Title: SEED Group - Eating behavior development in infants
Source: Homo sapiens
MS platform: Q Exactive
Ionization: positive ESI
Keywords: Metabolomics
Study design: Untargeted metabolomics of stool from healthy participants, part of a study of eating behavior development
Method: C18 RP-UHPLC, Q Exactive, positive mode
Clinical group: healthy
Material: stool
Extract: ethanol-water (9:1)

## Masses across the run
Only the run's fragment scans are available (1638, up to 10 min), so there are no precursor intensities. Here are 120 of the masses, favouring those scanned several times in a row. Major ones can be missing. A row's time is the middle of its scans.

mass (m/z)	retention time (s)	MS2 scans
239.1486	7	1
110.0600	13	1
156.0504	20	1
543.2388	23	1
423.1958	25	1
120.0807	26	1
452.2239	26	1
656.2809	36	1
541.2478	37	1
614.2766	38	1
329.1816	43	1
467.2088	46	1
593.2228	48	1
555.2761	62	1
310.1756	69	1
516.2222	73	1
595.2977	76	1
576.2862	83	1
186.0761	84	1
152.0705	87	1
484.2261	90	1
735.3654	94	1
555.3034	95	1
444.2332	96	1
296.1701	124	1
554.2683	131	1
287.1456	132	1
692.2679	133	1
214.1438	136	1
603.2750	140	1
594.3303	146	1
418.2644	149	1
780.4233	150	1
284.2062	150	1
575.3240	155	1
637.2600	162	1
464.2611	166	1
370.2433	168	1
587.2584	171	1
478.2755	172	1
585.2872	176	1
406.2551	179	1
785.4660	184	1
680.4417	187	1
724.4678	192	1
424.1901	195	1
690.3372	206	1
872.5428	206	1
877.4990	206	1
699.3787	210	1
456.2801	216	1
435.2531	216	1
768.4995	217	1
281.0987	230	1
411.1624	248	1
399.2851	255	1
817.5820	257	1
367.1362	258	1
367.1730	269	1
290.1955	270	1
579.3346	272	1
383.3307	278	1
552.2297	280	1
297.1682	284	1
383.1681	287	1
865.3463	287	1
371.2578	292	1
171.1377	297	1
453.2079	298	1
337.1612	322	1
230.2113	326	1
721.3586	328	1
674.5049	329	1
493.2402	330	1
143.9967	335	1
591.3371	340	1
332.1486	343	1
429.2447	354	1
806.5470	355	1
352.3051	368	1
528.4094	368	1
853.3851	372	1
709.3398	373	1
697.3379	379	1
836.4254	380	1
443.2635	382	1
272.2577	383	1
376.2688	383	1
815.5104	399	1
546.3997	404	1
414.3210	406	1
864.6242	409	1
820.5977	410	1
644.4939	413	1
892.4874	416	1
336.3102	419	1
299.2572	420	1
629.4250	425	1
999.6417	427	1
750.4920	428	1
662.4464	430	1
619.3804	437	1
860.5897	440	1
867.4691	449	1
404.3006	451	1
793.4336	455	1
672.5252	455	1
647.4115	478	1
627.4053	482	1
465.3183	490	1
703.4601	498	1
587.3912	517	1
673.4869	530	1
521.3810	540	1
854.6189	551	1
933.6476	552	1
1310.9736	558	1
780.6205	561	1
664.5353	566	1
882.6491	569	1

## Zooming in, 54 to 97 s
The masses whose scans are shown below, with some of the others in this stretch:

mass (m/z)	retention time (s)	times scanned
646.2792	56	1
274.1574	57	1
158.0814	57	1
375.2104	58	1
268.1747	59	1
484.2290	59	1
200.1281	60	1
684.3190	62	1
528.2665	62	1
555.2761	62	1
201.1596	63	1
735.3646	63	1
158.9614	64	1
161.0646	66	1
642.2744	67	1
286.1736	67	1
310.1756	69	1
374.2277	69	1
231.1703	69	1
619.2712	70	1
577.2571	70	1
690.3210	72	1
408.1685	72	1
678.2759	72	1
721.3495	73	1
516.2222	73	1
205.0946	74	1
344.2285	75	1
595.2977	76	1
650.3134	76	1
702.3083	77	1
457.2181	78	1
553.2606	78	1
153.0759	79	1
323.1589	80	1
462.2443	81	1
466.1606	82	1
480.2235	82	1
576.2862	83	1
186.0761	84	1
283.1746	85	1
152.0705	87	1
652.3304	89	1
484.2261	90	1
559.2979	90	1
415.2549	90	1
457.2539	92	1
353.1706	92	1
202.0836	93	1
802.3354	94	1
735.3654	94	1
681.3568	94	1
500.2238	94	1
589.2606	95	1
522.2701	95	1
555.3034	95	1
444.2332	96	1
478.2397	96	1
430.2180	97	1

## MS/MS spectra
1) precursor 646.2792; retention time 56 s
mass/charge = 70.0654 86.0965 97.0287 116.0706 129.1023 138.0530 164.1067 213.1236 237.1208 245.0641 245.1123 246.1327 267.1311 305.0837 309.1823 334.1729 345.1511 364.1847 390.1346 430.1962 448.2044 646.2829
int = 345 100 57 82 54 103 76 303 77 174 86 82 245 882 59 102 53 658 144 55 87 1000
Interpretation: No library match. Formula: undetermined. Low-mass fragments fit 164.1067 C10H14NO+, 129.1023 C6H13N2O+, 116.0706 C5H10NO2+, 97.0287 C5H5O2+, 86.0965 C5H12N+, 70.0654 C4H8N+. Often a marker: 70.0654 (proline immonium); isomers are possible.

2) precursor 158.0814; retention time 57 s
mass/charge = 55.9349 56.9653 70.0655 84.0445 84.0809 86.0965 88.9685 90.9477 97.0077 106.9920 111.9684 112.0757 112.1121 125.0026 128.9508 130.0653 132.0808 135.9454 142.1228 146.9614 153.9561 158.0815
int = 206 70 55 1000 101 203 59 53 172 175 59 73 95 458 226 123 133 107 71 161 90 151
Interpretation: Ion formula C7H12NO3+; adduct and structure open. Much of the strong signal is not assigned to this ion.

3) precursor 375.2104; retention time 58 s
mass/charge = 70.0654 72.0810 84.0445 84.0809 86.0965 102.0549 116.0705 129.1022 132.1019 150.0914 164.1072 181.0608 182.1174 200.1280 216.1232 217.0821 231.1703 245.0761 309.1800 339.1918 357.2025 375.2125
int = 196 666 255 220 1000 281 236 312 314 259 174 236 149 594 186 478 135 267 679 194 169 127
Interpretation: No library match. Formula: undetermined. Low-mass fragments fit 164.1072 C10H14NO+, 150.0914 C9H12NO+, 132.1019 C6H14NO2+, 129.1022 C6H13N2O+, 116.0705 C5H10NO2+, 102.0549 C4H8NO2+, 86.0965 C5H12N+, 84.0809 C5H10N+, 84.0445 C4H6NO+, 72.0810 C4H10N+, 70.0654 C4H8N+. Often a marker: 86.0965 (leucine or isoleucine immonium), 84.0809 (lysine or pipecolate immonium), 84.0445 (glutamate or glutamine fragment); isomers are possible.

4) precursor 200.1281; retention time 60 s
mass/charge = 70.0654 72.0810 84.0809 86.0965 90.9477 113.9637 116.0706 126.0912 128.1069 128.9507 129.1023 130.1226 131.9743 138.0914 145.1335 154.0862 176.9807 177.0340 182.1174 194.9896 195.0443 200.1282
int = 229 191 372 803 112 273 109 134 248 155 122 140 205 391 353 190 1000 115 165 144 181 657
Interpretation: Ion formula C10H18NO3+; adduct and structure open. Estimated probability 0.96.
Annotated peaks: 200.1282 precursor; 182.1174 C10H16NO2+ (H2O lost); 154.0862 C8H12NO2+ (C2H6O lost); 138.0914 C8H12NO+ (C2H6O2 lost); 130.1226 C7H16NO+ (C3H2O2 lost); 128.1069 C7H14NO+ (C3H4O2 lost); 126.0912 C7H12NO+ (C3H6O2 lost); 116.0706 C5H10NO2+ (C5H8O lost); 86.0965 C5H12N+ (C5H6O3 lost); 84.0809 C5H10N+ (C5H8O3 lost); 72.0810 C4H10N+ (C6H8O3 lost); 70.0654 C4H8N+ (C6H10O3 lost)

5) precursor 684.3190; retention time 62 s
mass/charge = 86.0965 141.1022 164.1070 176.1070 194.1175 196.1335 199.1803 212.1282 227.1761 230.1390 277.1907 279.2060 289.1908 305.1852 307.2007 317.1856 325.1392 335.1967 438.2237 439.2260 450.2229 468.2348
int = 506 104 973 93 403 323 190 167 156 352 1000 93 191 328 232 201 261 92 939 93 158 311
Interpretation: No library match. Ranked ion formulas (unconfirmed): C28H50N3O16+, score 0.10. Low-mass fragments fit 164.1070 C10H14NO+, 141.1022 C7H13N2O+, 86.0965 C5H12N+. Often a marker: 86.0965 (leucine or isoleucine immonium); isomers are possible.

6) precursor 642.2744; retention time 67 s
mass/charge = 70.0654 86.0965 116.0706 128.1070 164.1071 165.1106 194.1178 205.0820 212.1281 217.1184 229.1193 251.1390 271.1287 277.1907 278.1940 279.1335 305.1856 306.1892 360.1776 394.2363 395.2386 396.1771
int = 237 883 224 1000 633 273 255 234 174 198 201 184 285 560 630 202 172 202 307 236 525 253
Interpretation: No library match. Formula: undetermined. Low-mass fragments fit 164.1071 C10H14NO+, 128.1070 C7H14NO+, 116.0706 C5H10NO2+, 86.0965 C5H12N+, 70.0654 C4H8N+. Often a marker: 86.0965 (leucine or isoleucine immonium), 70.0654 (proline immonium); isomers are possible.

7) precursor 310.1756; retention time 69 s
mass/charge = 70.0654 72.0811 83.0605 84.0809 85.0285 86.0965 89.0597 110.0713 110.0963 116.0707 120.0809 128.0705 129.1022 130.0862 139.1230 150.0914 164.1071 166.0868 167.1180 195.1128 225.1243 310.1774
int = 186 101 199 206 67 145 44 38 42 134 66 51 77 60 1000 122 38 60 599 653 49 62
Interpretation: Tentative composition C15H24N3O4+. This ion alone may not settle the call. Estimated probability 0.64.
Annotated peaks: 310.1774 precursor; 195.1128 C10H15N2O2+ (C5H9NO2 lost); 167.1180 C9H15N2O+ (C6H9NO3 lost); 166.0868 C9H12NO2+ (C6H12N2O2 lost); 150.0914 C9H12NO+ (C6H12N2O3 lost); 139.1230 C8H15N2+ (C7H9NO4 lost); 130.0862 C6H12NO2+ (C9H12N2O2 lost); 129.1022 C6H13N2O+ (C9H11NO3 lost); 128.0705 C6H10NO2+ (C9H14N2O2 lost); 120.0809 C8H10N+ (C7H14N2O4 lost); 116.0707 C5H10NO2+ (C10H14N2O2 lost); 110.0963 C7H12N+; 86.0965 C5H12N+; 85.0285 C4H5O2+; 84.0809 C5H10N+; 83.0605 C4H7N2+; 72.0811 C4H10N+; 70.0654 C4H8N+

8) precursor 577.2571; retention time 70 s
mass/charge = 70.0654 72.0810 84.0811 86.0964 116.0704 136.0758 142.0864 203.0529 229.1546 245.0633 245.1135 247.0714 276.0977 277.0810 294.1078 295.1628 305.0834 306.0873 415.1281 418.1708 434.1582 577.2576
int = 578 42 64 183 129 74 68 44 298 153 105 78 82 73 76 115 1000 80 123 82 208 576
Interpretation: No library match. Formula: undetermined. Low-mass fragments fit 142.0864 C7H12NO2+, 136.0758 C8H10NO+, 116.0704 C5H10NO2+, 86.0964 C5H12N+, 84.0811 C5H10N+, 70.0654 C4H8N+. Often a marker: 86.0964 (leucine or isoleucine immonium), 70.0654 (proline immonium); isomers are possible.

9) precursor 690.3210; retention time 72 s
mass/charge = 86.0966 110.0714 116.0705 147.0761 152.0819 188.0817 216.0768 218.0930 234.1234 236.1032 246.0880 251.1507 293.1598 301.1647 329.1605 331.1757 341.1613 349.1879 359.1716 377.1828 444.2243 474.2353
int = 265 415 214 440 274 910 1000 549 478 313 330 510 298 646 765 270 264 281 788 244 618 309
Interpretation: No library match. Formula: undetermined. Low-mass fragments fit 152.0819 C7H10N3O+, 147.0761 C5H11N2O3+, 116.0705 C5H10NO2+, 110.0714 C5H8N3+, 86.0966 C5H12N+. Often a marker: 110.0714 (histidine immonium), 86.0966 (leucine or isoleucine immonium); isomers are possible.

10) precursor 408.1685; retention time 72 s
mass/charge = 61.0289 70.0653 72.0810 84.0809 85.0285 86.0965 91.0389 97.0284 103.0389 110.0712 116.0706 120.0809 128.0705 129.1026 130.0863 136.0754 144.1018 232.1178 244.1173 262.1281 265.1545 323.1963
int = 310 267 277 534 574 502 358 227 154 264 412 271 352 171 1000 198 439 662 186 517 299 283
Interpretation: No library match. Formula: undetermined. Low-mass fragments fit 144.1018 C7H14NO2+, 136.0754 C8H10NO+, 130.0863 C6H12NO2+, 129.1026 C6H13N2O+, 128.0705 C6H10NO2+, 120.0809 C8H10N+, 116.0706 C5H10NO2+, 110.0712 C5H8N3+, 103.0389 C4H7O3+, 97.0284 C5H5O2+, 91.0389 C3H7O3+, 86.0965 C5H12N+, 85.0285 C4H5O2+, 84.0809 C5H10N+, 72.0810 C4H10N+, 70.0653 C4H8N+, 61.0289 C2H5O2+. Often a marker: 136.0754 (tyrosine immonium), 120.0809 (phenylalanine immonium), 110.0712 (histidine immonium); isomers are possible.

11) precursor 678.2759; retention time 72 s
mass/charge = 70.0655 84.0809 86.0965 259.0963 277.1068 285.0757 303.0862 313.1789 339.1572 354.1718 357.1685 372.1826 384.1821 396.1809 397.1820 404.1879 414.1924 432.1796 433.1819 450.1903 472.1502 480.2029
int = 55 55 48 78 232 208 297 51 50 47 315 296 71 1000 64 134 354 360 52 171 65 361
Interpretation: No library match. Formula: undetermined. Low-mass fragments fit 84.0809 C5H10N+, 70.0655 C4H8N+.

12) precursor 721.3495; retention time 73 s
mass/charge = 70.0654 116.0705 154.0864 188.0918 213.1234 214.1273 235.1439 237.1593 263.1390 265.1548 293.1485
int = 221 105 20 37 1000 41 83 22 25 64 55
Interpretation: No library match. Ranked ion formulas (unconfirmed): C31H53N4O15+, score 0.23. Low-mass fragments fit 116.0705 C5H10NO2+, 70.0654 C4H8N+. Often a marker: 70.0654 (proline immonium); isomers are possible.

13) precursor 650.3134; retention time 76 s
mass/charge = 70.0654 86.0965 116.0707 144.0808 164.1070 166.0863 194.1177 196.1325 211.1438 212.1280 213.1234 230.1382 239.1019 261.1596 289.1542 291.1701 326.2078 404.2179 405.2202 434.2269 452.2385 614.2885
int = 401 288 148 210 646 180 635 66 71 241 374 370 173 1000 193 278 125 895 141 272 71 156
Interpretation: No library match. Ranked ion formulas (unconfirmed): C28H48N3O14+, score 0.11. Neutral losses: C12H20O10 to 326.2078. Low-mass fragments fit 164.1070 C10H14NO+, 144.0808 C10H10N+, 116.0707 C5H10NO2+, 86.0965 C5H12N+, 70.0654 C4H8N+. Often a marker: 86.0965 (leucine or isoleucine immonium), 70.0654 (proline immonium); isomers are possible.

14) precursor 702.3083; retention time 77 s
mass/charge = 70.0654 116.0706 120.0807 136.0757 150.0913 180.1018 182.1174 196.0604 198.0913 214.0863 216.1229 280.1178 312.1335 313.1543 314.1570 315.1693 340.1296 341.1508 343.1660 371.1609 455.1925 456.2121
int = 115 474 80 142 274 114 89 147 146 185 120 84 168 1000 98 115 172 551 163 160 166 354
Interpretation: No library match. Formula: undetermined. Low-mass fragments fit 150.0913 C9H12NO+, 136.0757 C8H10NO+, 120.0807 C8H10N+, 116.0706 C5H10NO2+, 70.0654 C4H8N+.

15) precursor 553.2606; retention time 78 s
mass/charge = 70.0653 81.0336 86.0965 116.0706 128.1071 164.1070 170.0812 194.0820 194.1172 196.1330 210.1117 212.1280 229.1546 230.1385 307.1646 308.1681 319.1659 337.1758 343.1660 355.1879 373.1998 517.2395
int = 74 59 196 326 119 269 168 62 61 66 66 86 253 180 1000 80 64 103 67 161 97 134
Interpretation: Tentative composition C24H37N6O9+. The call may need more than this one scan. Estimated probability 0.68.
Annotated peaks: 517.2395 C24H33N6O7+ (2 H2O lost); 355.1879 C18H23N6O2+ (C6H14O7 lost); 343.1660 C19H23N2O4+; 337.1758 C17H25N2O5+; 319.1659 C17H23N2O4+; 307.1646 C16H23N2O4+; 230.1385 C11H20NO4+; 229.1546 C11H21N2O3+; 212.1280 C11H18NO3+; 210.1117 C11H16NO3+; 196.1330 C11H18NO2+; 194.1172 C11H16NO2+; 194.0820 C10H12NO3+; 170.0812 C8H12NO3+; 164.1070 C10H14NO+; 128.1071 C7H14NO+; 116.0706 C5H10NO2+; 86.0965 C5H12N+; 81.0336 C5H5O+; 70.0653 C4H8N+
Chance of each structure for C24H36N6O9 [M+H]+: 23% NCC(=O)N1CCCC1C(=O)N1CC(O)CC1C(=O)NCC(=O)N1CCCC1C(=O)N1CC(O)CC1C(=O)O; 77% something else

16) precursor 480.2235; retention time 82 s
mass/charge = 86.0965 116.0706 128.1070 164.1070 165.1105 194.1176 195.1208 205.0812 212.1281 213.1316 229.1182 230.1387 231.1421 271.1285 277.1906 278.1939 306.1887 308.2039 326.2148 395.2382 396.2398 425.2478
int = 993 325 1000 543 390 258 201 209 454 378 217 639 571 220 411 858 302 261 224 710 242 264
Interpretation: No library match. Formula: undetermined. Low-mass fragments fit 164.1070 C10H14NO+, 128.1070 C7H14NO+, 116.0706 C5H10NO2+, 86.0965 C5H12N+. Often a marker: 86.0965 (leucine or isoleucine immonium); isomers are possible.

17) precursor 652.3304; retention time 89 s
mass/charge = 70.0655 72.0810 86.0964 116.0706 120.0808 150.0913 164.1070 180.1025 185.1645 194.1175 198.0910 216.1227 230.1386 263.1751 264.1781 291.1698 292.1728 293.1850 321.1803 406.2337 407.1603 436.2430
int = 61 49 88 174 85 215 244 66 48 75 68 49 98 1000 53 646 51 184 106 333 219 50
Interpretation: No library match. Formula: undetermined. Low-mass fragments fit 164.1070 C10H14NO+, 150.0913 C9H12NO+, 120.0808 C8H10N+, 116.0706 C5H10NO2+, 86.0964 C5H12N+, 70.0655 C4H8N+.

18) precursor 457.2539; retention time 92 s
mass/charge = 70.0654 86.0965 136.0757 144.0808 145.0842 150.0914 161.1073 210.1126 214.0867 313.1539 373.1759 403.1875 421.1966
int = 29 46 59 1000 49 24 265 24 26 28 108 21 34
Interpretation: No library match. Ranked ion formulas (unconfirmed): C22H37N2O8+, score 0.42. Low-mass fragments fit 161.1073 C10H13N2+, 144.0808 C10H10N+, 136.0757 C8H10NO+.

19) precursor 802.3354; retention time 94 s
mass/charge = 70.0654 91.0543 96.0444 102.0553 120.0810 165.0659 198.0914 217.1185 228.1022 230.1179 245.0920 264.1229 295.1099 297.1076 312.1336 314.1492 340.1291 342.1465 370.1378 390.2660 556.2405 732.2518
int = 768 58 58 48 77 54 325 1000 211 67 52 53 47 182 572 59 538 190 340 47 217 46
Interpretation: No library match. Formula: undetermined. Low-mass fragments fit 120.0810 C8H10N+, 96.0444 C5H6NO+, 91.0543 C7H7+, 70.0654 C4H8N+. Often a marker: 70.0654 (proline immonium); isomers are possible.

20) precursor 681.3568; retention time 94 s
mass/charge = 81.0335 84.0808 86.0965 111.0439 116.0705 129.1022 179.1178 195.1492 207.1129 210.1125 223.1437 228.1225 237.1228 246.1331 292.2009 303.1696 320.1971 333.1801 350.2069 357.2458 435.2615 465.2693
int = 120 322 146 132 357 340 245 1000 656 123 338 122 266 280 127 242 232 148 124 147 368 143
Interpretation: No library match. Formula: undetermined. Low-mass fragments fit 129.1022 C6H13N2O+, 116.0705 C5H10NO2+, 111.0439 C6H7O2+, 86.0965 C5H12N+, 84.0808 C5H10N+, 81.0335 C5H5O+. Often a marker: 84.0808 (lysine or pipecolate immonium); isomers are possible.

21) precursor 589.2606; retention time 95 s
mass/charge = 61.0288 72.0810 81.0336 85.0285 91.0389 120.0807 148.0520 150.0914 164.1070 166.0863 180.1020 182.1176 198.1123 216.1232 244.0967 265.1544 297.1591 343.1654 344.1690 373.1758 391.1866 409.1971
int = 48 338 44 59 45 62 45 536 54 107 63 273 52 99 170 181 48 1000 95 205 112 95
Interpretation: Tentative composition C26H41N2O13+. Estimated probability 0.59.
Annotated peaks: 409.1971 C20H29N2O7+ (C6H12O6 lost); 391.1866 C20H27N2O6+ (C6H14O7 lost); 297.1591 C18H21N2O2+; 265.1544 C14H21N2O3+; 244.0967 C14H14NO3+; 216.1232 C10H18NO4+; 198.1123 C10H16NO3+; 182.1176 C10H16NO2+; 180.1020 C10H14NO2+; 166.0863 C9H12NO2+; 164.1070 C10H14NO+; 150.0914 C9H12NO+; 120.0807 C8H10N+; 91.0389 C3H7O3+; 85.0285 C4H5O2+; 81.0336 C5H5O+; 72.0810 C4H10N+; 61.0288 C2H5O2+

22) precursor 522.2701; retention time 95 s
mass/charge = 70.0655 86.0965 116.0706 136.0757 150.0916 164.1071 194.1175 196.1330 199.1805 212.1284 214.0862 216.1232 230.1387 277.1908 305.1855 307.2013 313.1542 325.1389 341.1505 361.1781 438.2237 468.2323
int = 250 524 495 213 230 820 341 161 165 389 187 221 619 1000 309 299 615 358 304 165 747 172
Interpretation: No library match. Formula: undetermined. Low-mass fragments fit 164.1071 C10H14NO+, 150.0916 C9H12NO+, 136.0757 C8H10NO+, 116.0706 C5H10NO2+, 86.0965 C5H12N+, 70.0655 C4H8N+. Often a marker: 136.0757 (tyrosine immonium), 86.0965 (leucine or isoleucine immonium), 70.0655 (proline immonium); isomers are possible.

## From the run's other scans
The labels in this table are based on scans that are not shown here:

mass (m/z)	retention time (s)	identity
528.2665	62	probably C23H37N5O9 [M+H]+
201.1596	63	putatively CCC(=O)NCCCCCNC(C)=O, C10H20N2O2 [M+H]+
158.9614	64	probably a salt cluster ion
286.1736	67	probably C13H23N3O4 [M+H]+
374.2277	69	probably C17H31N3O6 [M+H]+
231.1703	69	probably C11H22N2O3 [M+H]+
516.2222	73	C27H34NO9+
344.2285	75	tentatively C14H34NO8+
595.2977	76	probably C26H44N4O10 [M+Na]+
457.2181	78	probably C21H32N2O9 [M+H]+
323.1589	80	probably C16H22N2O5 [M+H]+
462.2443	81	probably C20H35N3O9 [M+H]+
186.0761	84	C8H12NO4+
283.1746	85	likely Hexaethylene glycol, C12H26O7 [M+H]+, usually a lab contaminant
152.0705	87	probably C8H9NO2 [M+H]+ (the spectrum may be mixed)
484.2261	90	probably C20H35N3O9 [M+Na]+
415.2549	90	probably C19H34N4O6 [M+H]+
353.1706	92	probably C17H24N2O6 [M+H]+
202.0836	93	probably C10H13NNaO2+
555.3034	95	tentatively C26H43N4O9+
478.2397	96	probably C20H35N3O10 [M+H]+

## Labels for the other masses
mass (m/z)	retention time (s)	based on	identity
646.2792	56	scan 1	unassigned
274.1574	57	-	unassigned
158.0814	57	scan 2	probably C7H12NO3+ (the spectrum may be mixed)
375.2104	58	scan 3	unassigned
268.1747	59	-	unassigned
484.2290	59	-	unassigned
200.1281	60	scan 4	C10H18NO3+
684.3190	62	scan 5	unassigned
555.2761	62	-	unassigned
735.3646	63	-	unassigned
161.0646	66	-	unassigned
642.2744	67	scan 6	unassigned
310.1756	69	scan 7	tentatively C15H24N3O4+
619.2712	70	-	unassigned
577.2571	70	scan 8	unassigned
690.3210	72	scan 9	unassigned
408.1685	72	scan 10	unassigned
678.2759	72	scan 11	unassigned
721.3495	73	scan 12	unassigned
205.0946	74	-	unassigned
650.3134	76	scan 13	unassigned
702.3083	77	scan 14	unassigned
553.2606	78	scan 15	tentatively C24H37N6O9+
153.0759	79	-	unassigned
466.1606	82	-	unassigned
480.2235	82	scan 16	unassigned
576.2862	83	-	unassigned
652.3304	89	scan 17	unassigned
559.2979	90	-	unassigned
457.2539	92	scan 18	unassigned
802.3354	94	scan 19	unassigned
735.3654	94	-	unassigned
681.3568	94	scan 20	unassigned
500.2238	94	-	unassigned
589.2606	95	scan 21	tentatively C26H41N2O13+
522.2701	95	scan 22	unassigned
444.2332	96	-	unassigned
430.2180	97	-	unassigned